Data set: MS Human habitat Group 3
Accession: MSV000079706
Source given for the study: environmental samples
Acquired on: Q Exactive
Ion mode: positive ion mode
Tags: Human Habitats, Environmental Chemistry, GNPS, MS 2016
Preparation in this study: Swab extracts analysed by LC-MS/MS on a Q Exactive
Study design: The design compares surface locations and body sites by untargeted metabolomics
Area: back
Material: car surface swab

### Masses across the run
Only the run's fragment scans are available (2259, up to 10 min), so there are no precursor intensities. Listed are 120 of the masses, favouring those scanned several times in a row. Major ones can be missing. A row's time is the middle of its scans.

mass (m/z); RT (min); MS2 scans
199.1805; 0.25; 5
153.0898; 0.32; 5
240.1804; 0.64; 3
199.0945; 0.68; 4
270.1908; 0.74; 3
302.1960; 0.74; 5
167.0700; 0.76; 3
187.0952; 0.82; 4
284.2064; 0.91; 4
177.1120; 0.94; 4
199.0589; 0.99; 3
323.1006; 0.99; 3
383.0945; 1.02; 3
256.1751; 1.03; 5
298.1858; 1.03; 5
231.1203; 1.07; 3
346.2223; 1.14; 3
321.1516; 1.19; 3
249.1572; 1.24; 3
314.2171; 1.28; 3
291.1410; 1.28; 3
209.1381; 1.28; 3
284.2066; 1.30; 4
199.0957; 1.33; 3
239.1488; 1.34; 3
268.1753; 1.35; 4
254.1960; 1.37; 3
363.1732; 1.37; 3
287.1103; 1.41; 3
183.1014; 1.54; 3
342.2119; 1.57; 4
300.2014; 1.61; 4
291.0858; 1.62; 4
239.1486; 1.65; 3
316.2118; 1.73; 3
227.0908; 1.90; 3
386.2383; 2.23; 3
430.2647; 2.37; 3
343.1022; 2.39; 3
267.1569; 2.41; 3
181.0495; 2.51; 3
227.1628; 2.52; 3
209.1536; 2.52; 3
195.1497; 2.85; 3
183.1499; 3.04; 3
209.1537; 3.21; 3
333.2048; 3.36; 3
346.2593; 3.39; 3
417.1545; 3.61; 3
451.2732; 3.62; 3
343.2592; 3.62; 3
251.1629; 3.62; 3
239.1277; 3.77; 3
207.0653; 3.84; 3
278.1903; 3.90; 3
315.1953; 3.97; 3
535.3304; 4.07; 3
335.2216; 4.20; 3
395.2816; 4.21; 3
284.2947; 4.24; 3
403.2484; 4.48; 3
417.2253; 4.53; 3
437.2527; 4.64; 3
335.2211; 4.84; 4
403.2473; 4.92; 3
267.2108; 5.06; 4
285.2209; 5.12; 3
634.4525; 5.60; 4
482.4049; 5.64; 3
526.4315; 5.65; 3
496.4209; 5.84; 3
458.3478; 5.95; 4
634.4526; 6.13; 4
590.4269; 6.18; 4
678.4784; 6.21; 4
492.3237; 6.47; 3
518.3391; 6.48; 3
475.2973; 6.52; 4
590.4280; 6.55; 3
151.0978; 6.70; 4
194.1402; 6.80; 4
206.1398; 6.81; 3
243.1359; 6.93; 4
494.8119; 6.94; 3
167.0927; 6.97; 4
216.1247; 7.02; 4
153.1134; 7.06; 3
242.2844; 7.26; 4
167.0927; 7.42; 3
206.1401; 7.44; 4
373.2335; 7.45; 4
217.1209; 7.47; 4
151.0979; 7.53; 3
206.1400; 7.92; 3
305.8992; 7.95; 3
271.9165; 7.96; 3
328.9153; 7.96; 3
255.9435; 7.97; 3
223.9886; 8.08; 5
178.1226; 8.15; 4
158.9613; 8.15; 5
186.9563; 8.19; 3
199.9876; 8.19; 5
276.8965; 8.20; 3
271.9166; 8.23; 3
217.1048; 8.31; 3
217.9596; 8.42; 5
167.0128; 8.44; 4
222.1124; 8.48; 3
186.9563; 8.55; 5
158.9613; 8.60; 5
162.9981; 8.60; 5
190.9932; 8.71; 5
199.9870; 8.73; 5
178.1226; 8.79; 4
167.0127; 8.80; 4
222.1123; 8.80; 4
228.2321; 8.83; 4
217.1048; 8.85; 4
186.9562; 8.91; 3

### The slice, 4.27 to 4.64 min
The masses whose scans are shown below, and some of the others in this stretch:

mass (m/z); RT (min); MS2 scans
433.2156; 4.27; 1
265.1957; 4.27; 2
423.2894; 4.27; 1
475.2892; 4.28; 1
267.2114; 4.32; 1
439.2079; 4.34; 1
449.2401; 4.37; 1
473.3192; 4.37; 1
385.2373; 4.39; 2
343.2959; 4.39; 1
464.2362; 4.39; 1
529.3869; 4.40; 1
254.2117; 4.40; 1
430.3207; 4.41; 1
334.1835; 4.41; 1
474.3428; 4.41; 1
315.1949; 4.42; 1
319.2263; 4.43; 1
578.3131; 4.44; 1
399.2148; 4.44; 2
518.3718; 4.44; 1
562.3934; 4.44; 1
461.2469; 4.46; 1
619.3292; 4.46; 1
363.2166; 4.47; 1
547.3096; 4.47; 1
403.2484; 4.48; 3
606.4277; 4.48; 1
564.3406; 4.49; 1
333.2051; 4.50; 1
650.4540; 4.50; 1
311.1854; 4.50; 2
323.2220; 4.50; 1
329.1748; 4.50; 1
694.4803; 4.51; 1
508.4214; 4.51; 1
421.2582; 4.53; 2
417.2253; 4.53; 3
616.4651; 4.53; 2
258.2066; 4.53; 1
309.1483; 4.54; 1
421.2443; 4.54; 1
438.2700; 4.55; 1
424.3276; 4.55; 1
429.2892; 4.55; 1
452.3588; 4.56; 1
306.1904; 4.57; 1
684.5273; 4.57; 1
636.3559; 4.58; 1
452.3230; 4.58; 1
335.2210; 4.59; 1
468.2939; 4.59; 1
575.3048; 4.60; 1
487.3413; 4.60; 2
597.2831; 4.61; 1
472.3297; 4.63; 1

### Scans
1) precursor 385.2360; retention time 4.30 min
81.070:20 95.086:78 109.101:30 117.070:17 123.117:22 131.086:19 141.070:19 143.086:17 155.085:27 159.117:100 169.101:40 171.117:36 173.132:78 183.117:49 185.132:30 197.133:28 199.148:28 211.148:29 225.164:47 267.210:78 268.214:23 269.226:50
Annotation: Peaks explained: 173.132 C13H17+, 159.117 C12H15+, 95.086 C7H11+. Tentatively Abiesadine f, CC(C)c1ccc2c(c1)C(O)CC1C(C)(COC(=O)CCC(=O)O)CCCC21C or a related isomer (C24H34O5, [M+H-H2O]+). Confidence 0.50.
Structure candidates for C24H34O5 [M+H-H2O]+, most likely first: Abiesadine f, CC(C)c1ccc2c(c1)C(O)CC1C(C)(COC(=O)CCC(=O)O)CCCC21C: 0.14 | something else: 0.86

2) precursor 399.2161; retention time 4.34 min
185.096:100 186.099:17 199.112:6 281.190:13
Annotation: Assigned product ions: 281.190 C20H25O+, 199.112 C14H15O+, 185.096 C13H13O+. C24H31O5+; most likely C24H30O5 as [M+H]+. No structure assigned. Confidence 0.73.
Structure candidates, most likely first: C=C(C)c1ccc2c(c1)C(=O)CC1C(C)(COC(=O)CCC(=O)O)CCCC21C as [M+H]+ (in silico): 0.11 | Abiesadine r, CC(C)(O)c1ccc2c(c1)C(=O)CC1C(C)(COC(=O)CCC(=O)O)CCCC21C as [M+H-H2O]+: 0.10 | CC(=O)c1ccc2c(c1)C=CC1C(C)(CCOC(=O)CCC(=O)O)CCCC21C as [M+H]+ (in silico): 0.03 | something else: 0.76

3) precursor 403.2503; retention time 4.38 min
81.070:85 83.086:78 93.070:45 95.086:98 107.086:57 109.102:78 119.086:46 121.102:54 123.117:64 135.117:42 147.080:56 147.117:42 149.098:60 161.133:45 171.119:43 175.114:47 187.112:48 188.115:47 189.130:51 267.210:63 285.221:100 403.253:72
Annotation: Fragments with one fitting formula: 123.117 C9H15+, 109.102 C8H13+, 95.086 C7H11+, 83.086 C6H11+, 81.070 C6H9+. Formula candidates: C21H39O5S+, score 0.10. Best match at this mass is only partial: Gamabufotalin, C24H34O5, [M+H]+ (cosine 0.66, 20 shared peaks).

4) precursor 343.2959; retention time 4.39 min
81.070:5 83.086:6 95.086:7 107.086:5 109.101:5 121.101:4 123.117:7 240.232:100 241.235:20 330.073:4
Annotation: Assigned product ions: 240.232 C15H30NO+, 123.117 C9H15+, 95.086 C7H11+. Composition C19H39N2O3+; not identified further. Confidence 1.00.

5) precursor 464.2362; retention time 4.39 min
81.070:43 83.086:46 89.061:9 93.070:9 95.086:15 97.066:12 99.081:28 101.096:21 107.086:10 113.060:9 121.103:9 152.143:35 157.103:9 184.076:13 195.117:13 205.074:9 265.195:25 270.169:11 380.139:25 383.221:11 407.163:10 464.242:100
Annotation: Fragments with one fitting formula: 152.143 C10H18N+, 101.096 C6H13O+, 99.081 C6H11O+, 83.086 C6H11+, 81.070 C6H9+.

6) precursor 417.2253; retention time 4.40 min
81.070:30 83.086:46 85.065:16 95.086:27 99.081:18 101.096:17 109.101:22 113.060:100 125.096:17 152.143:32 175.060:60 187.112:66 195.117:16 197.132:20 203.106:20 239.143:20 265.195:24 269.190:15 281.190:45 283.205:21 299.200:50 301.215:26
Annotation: Fragments with one fitting formula: 152.143 C10H18N+, 113.060 C6H9O2+, 95.086 C7H11+, 83.086 C6H11+, 81.070 C6H9+. Formula candidates: C24H33O6+, score 0.24.

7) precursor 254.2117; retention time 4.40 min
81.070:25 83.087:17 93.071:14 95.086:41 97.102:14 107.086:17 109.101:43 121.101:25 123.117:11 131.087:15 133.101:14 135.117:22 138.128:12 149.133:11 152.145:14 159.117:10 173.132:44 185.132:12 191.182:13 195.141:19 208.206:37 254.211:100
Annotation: Peaks explained: 173.132 C13H17+, 109.101 C8H13+, 95.086 C7H11+. Composition C15H28NO2+; not identified further. Confidence 0.99.

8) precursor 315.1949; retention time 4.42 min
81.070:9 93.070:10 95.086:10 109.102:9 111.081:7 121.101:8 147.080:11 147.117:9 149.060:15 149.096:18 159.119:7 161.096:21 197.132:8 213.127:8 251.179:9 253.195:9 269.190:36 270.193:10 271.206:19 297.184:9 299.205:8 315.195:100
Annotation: Assigned product ions: 271.206 C19H27O+, 269.190 C19H25O+, 161.096 C11H13O+, 149.096 C10H13O+, 149.060 C9H9O2+, 147.080 C10H11O+. Composition C20H27O3+; not identified further. Confidence 0.99.
Structure candidates for C20H26O3 [M+H]+, most likely first: CC(C)c1ccc2c(c1)C(=O)CC1C(C)(C(=O)O)CCCC21C: 0.06 | 12-Oxograndiflorenic acid, C=C1CC23CCC4C(C)(C(=O)O)CCCC4(C)C2=CC(=O)C1C3: 0.04 | something else: 0.90

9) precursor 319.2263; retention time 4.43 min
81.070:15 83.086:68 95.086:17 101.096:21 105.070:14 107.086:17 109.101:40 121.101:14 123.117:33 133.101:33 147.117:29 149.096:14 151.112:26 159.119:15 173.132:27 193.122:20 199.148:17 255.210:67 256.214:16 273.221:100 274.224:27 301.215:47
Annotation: Peaks explained: 273.221 C19H29O+, 255.210 C19H27+, 83.086 C6H11+. Composition C20H31O3+; not identified further. Confidence 1.00. Class: Prenol lipids.

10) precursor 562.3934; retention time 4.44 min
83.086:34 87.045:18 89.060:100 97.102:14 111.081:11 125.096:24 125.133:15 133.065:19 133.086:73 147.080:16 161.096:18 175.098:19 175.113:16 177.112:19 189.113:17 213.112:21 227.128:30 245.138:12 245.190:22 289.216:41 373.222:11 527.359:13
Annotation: Precursor loses H2O + NH3 to 527.359. Formula candidates: C29H56NO9+, score 0.51. Assuming C29H56NO9+: assigned product ions: 289.216 C19H29O2+, 89.060 C4H9O2+, 83.086 C6H11+.

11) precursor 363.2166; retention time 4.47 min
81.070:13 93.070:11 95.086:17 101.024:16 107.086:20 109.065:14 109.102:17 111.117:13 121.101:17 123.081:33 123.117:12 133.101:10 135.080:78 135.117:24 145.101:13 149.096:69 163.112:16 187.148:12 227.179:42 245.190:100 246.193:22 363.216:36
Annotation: Fragments: 245.190 C17H25O+, 227.179 C17H23+, 149.096 C10H13O+, 135.080 C9H11O+. C21H31O5+; most likely C21H30O5 as [M+H]+. No structure assigned. Confidence 0.98.
Structure candidates for C21H30O5 [M+H]+, most likely first: CC1(COC(=O)CCC(=O)O)CCCC2(C)C3CCC(=O)C=C3CCC12: 0.12 | C=CC1CCC23CCC(=O)C2C(C(C)CC3)C(OC(=O)COC(C)=O)C1: 0.06 | something else: 0.82

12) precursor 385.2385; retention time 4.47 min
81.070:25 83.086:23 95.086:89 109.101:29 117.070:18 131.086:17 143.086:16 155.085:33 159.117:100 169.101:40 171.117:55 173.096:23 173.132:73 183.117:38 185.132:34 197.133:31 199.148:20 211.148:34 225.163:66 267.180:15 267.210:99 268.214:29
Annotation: Fragments: 267.210 C20H27+, 173.132 C13H17+, 159.117 C12H15+, 95.086 C7H11+. Tentatively Abiesadine f, CC(C)c1ccc2c(c1)C(O)CC1C(C)(COC(=O)CCC(=O)O)CCCC21C or a related isomer (C24H34O5, [M+H-H2O]+). Confidence 0.50.
Structure candidates for C24H34O5 [M+H-H2O]+, most likely first: Abiesadine f, CC(C)c1ccc2c(c1)C(O)CC1C(C)(COC(=O)CCC(=O)O)CCCC21C: 0.14 | something else: 0.86

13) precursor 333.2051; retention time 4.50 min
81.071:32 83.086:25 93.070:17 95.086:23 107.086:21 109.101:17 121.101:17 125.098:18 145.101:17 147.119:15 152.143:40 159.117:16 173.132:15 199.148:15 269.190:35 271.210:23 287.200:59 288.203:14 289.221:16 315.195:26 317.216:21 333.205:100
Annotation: Assigned ions: 315.195 C20H27O3+, 287.200 C19H27O2+, 269.190 C19H25O+, 95.086 C7H11+, 83.086 C6H11+, 81.071 C6H9+. C20H29O4+; most likely C20H28O4 as [M+H]+. No structure assigned. Confidence 1.00.
Structure candidates for C20H28O4 [M+H]+, most likely first: Marrubiin, CC1CC2OC(=O)C3(C)CCCC(C)(C23)C1(O)CCc1ccoc1: 0.44 | Gibberellin A12, C=C1CC23CC1CCC2C1(C)CCCC(C)(C(=O)O)C1C3C(=O)O: 0.12 | CC12CCC3C4(C)CCCC5(C)C(=O)OC(C54)C(O)C3(CC1=O)C2: 0.04 | CC1CCC2C3(C)CCCC2(OC3=O)C1(C)CCC1=CC(=O)OC1: 0.03 | something else: 0.37

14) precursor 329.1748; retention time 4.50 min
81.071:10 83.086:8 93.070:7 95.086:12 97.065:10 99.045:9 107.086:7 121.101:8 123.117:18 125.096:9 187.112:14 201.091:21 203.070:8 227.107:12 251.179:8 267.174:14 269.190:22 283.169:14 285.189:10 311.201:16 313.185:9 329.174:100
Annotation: Assigned product ions: 283.169 C19H23O2+, 201.091 C13H13O2+, 123.117 C9H15+. Composition C20H25O4+; not identified further. Confidence 0.99.

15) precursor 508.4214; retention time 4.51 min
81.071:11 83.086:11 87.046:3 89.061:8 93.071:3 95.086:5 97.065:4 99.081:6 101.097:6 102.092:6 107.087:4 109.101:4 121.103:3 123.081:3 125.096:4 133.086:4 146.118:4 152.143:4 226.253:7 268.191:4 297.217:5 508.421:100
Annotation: Fragments with one fitting formula: 102.092 C5H12NO+, 101.097 C6H13O+, 99.081 C6H11O+, 83.086 C6H11+, 81.071 C6H9+.

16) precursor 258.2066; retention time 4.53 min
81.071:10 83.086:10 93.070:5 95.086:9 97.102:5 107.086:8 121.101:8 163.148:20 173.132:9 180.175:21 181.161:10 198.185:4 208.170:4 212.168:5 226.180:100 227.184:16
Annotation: Fragment formulas: 226.180 C13H24NO2+, 180.175 C12H22N+. C14H28NO3+; most likely C14H27NO3 as [M+H]+. No structure assigned. Confidence 0.98. Class: Fatty Acyls.
Structure candidates for C14H27NO3 [M+H]+, most likely first: COC(=O)CCCCCCCCCCCC(N)=O (in silico): 0.09 | 14-amino-14-oxotetradecanoic acid, NC(=O)CCCCCCCCCCCCC(=O)O (in silico): 0.03 | something else: 0.88

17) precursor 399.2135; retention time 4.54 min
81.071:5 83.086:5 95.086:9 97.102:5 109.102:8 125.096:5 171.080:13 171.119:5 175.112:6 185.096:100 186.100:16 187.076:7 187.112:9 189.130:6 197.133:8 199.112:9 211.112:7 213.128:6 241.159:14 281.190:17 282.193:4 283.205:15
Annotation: Assigned product ions: 283.205 C20H27O+, 281.190 C20H25O+, 241.159 C17H21O+, 199.112 C14H15O+, 185.096 C13H13O+, 171.080 C12H11O+. Composition C24H31O5+; not identified further. Confidence 0.99.
Structure candidates, most likely first: C=C(C)c1ccc2c(c1)C(=O)CC1C(C)(COC(=O)CCC(=O)O)CCCC21C as [M+H]+ (in silico): 0.11 | Abiesadine r, CC(C)(O)c1ccc2c(c1)C(=O)CC1C(C)(COC(=O)CCC(=O)O)CCCC21C as [M+H-H2O]+: 0.10 | CC(=O)c1ccc2c(c1)C=CC1C(C)(CCOC(=O)CCC(=O)O)CCCC21C as [M+H]+ (in silico): 0.03 | something else: 0.76

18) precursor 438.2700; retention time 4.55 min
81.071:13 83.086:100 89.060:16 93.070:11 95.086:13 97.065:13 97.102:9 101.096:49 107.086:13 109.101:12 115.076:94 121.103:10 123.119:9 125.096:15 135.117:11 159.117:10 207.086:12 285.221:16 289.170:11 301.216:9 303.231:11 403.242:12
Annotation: Peaks explained: 115.076 C6H11O2+, 101.096 C6H13O+, 83.086 C6H11+. C20H40NO9+; most likely C20H36O9 as [M+NH4]+. No structure assigned. Confidence 0.75.

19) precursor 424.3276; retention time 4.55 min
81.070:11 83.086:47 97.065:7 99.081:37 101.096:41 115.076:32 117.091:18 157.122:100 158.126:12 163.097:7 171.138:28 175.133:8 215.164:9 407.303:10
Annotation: Fragments: 157.122 C9H17O2+, 101.096 C6H13O+, 83.086 C6H11+. C21H46NO7+; most likely C21H42O7 as [M+NH4]+. No structure assigned. Confidence 0.92.
Structure candidates for C21H42O7 [M+NH4]+, most likely first: C=CCOCC(C)OCC(C)OCC(C)OCC(C)OCC(C)OCC(C)O: 0.17 | C=CCOCCCOCCCOCCCOCCCOCCCOCCCO (in silico): 0.04 | something else: 0.79

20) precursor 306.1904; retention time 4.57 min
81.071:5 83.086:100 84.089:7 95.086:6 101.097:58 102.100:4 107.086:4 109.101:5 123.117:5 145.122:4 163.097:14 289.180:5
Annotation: Assigned ions: 163.097 C7H15O4+, 101.097 C6H13O+, 83.086 C6H11+. Composition C14H28NO6+; not identified further. Confidence 0.94.

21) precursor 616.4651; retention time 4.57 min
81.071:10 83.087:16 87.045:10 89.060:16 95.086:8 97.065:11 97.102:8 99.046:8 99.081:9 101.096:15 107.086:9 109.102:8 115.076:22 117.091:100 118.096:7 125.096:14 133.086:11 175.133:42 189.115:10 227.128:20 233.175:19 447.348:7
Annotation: Peaks explained: 233.175 C12H25O4+, 227.128 C12H19O4+, 175.133 C9H19O3+, 117.091 C6H13O2+, 115.076 C6H11O2+, 89.060 C4H9O2+. [M+NH4]+ of C30H62O11; best candidate, uncertain: PPG (10), CC(O)COC(C)COC(C)COC(C)COC(C)COC(C)COC(C)COC(C)COC(C)COC(C)CO. Confidence 0.67.
Structure candidates for C30H62O11 [M+NH4]+, most likely first: PPG (10), CC(O)COC(C)COC(C)COC(C)COC(C)COC(C)COC(C)COC(C)COC(C)COC(C)CO: 0.67 | CC(O)COC(C)COC(C)COC(C)COC(C)COCC(C)OCC(C)OCC(C)OCC(C)OCC(C)O: 0.07 | something else: 0.26

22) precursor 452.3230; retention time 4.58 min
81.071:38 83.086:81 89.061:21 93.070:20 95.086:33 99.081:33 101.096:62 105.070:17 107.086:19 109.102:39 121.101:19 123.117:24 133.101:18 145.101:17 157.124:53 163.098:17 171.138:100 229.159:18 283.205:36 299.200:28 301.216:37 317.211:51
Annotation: Fragments with one fitting formula: 109.102 C8H13+, 101.096 C6H13O+, 95.086 C7H11+, 83.086 C6H11+, 81.071 C6H9+.

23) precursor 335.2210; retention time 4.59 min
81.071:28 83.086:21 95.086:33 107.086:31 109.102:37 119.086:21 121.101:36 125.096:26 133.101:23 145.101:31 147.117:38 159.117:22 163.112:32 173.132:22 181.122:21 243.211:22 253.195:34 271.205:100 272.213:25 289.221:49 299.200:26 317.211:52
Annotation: Precursor loses H2O to 317.211, 2 H2O to 299.200, CH2O2 + H2O to 271.205. Fragments with one fitting formula: 147.117 C11H15+, 121.101 C9H13+, 109.102 C8H13+, 107.086 C8H11+, 95.086 C7H11+.

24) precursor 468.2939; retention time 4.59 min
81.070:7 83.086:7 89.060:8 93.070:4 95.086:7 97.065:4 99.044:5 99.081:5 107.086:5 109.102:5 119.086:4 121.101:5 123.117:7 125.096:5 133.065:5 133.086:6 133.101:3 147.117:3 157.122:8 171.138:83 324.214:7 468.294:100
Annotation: Fragments with one fitting formula: 123.117 C9H15+, 95.086 C7H11+, 89.060 C4H9O2+, 83.086 C6H11+, 81.070 C6H9+. Formula candidates: C25H42NO7+, score 0.38.

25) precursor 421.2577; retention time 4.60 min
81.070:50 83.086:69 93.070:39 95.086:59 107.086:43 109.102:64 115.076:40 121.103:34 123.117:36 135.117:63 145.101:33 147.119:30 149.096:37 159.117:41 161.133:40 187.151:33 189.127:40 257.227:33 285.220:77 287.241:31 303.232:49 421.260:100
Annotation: Fragment formulas: 285.220 C20H29O+, 109.102 C8H13+, 83.086 C6H11+. Composition C24H37O6+; not identified further. Confidence 0.98.

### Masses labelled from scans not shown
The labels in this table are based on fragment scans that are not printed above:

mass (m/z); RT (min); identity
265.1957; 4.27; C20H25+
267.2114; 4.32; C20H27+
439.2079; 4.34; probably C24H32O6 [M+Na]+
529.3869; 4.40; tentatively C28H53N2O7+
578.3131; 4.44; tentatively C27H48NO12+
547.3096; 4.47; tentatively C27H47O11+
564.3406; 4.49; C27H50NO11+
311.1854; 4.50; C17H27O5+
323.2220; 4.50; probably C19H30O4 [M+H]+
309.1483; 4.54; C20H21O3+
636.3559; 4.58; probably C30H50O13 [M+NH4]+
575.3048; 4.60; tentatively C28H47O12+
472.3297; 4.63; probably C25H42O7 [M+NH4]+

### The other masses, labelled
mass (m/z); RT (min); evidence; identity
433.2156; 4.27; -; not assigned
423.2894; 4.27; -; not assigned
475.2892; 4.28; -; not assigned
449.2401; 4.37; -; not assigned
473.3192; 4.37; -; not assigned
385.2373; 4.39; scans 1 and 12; tentatively Abiesadine f or an isomer, C24H34O5 [M+H-H2O]+
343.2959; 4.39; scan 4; C19H39N2O3+
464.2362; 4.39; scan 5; not assigned
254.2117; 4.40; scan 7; C15H28NO2+
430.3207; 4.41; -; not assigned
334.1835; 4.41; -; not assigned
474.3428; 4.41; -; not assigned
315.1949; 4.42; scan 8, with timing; probably [M+H-H2O]+ of the molecule that gives 333.2051 (C20H28O4)
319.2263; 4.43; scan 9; C20H31O3+
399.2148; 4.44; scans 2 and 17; probably C24H30O5 [M+H]+
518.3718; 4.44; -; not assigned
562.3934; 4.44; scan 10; not assigned
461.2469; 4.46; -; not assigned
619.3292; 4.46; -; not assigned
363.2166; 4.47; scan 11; probably C21H30O5 [M+H]+
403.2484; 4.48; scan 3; not assigned
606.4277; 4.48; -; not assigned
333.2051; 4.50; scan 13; probably C20H28O4 [M+H]+
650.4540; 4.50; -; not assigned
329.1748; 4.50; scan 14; C20H25O4+
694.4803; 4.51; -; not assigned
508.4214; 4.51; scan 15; not assigned
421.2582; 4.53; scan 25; C24H37O6+
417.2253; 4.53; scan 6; not assigned
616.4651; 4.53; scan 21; tentatively PPG (10), C30H62O11 [M+NH4]+, usually a lab contaminant
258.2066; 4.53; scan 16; probably C14H27NO3 [M+H]+
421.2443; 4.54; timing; probably [M+H]+ of the molecule that gives 438.2700 (C20H36O9)
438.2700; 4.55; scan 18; probably C20H36O9 [M+NH4]+
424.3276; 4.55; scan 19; probably C21H42O7 [M+NH4]+
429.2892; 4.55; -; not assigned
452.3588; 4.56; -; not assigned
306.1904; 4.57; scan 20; C14H28NO6+
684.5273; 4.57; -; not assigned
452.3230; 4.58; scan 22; not assigned
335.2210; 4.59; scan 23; not assigned
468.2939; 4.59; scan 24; not assigned
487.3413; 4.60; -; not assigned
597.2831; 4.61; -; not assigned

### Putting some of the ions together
- At 4.50 min, 2 masses probably come from one molecule, C20H28O4: 333.2051 [M+H]+ and 315.1949 [M+H-H2O]+.
- At 4.55 min, 2 masses probably come from one molecule, C20H36O9: 438.2700 [M+NH4]+ and 421.2443 [M+H]+.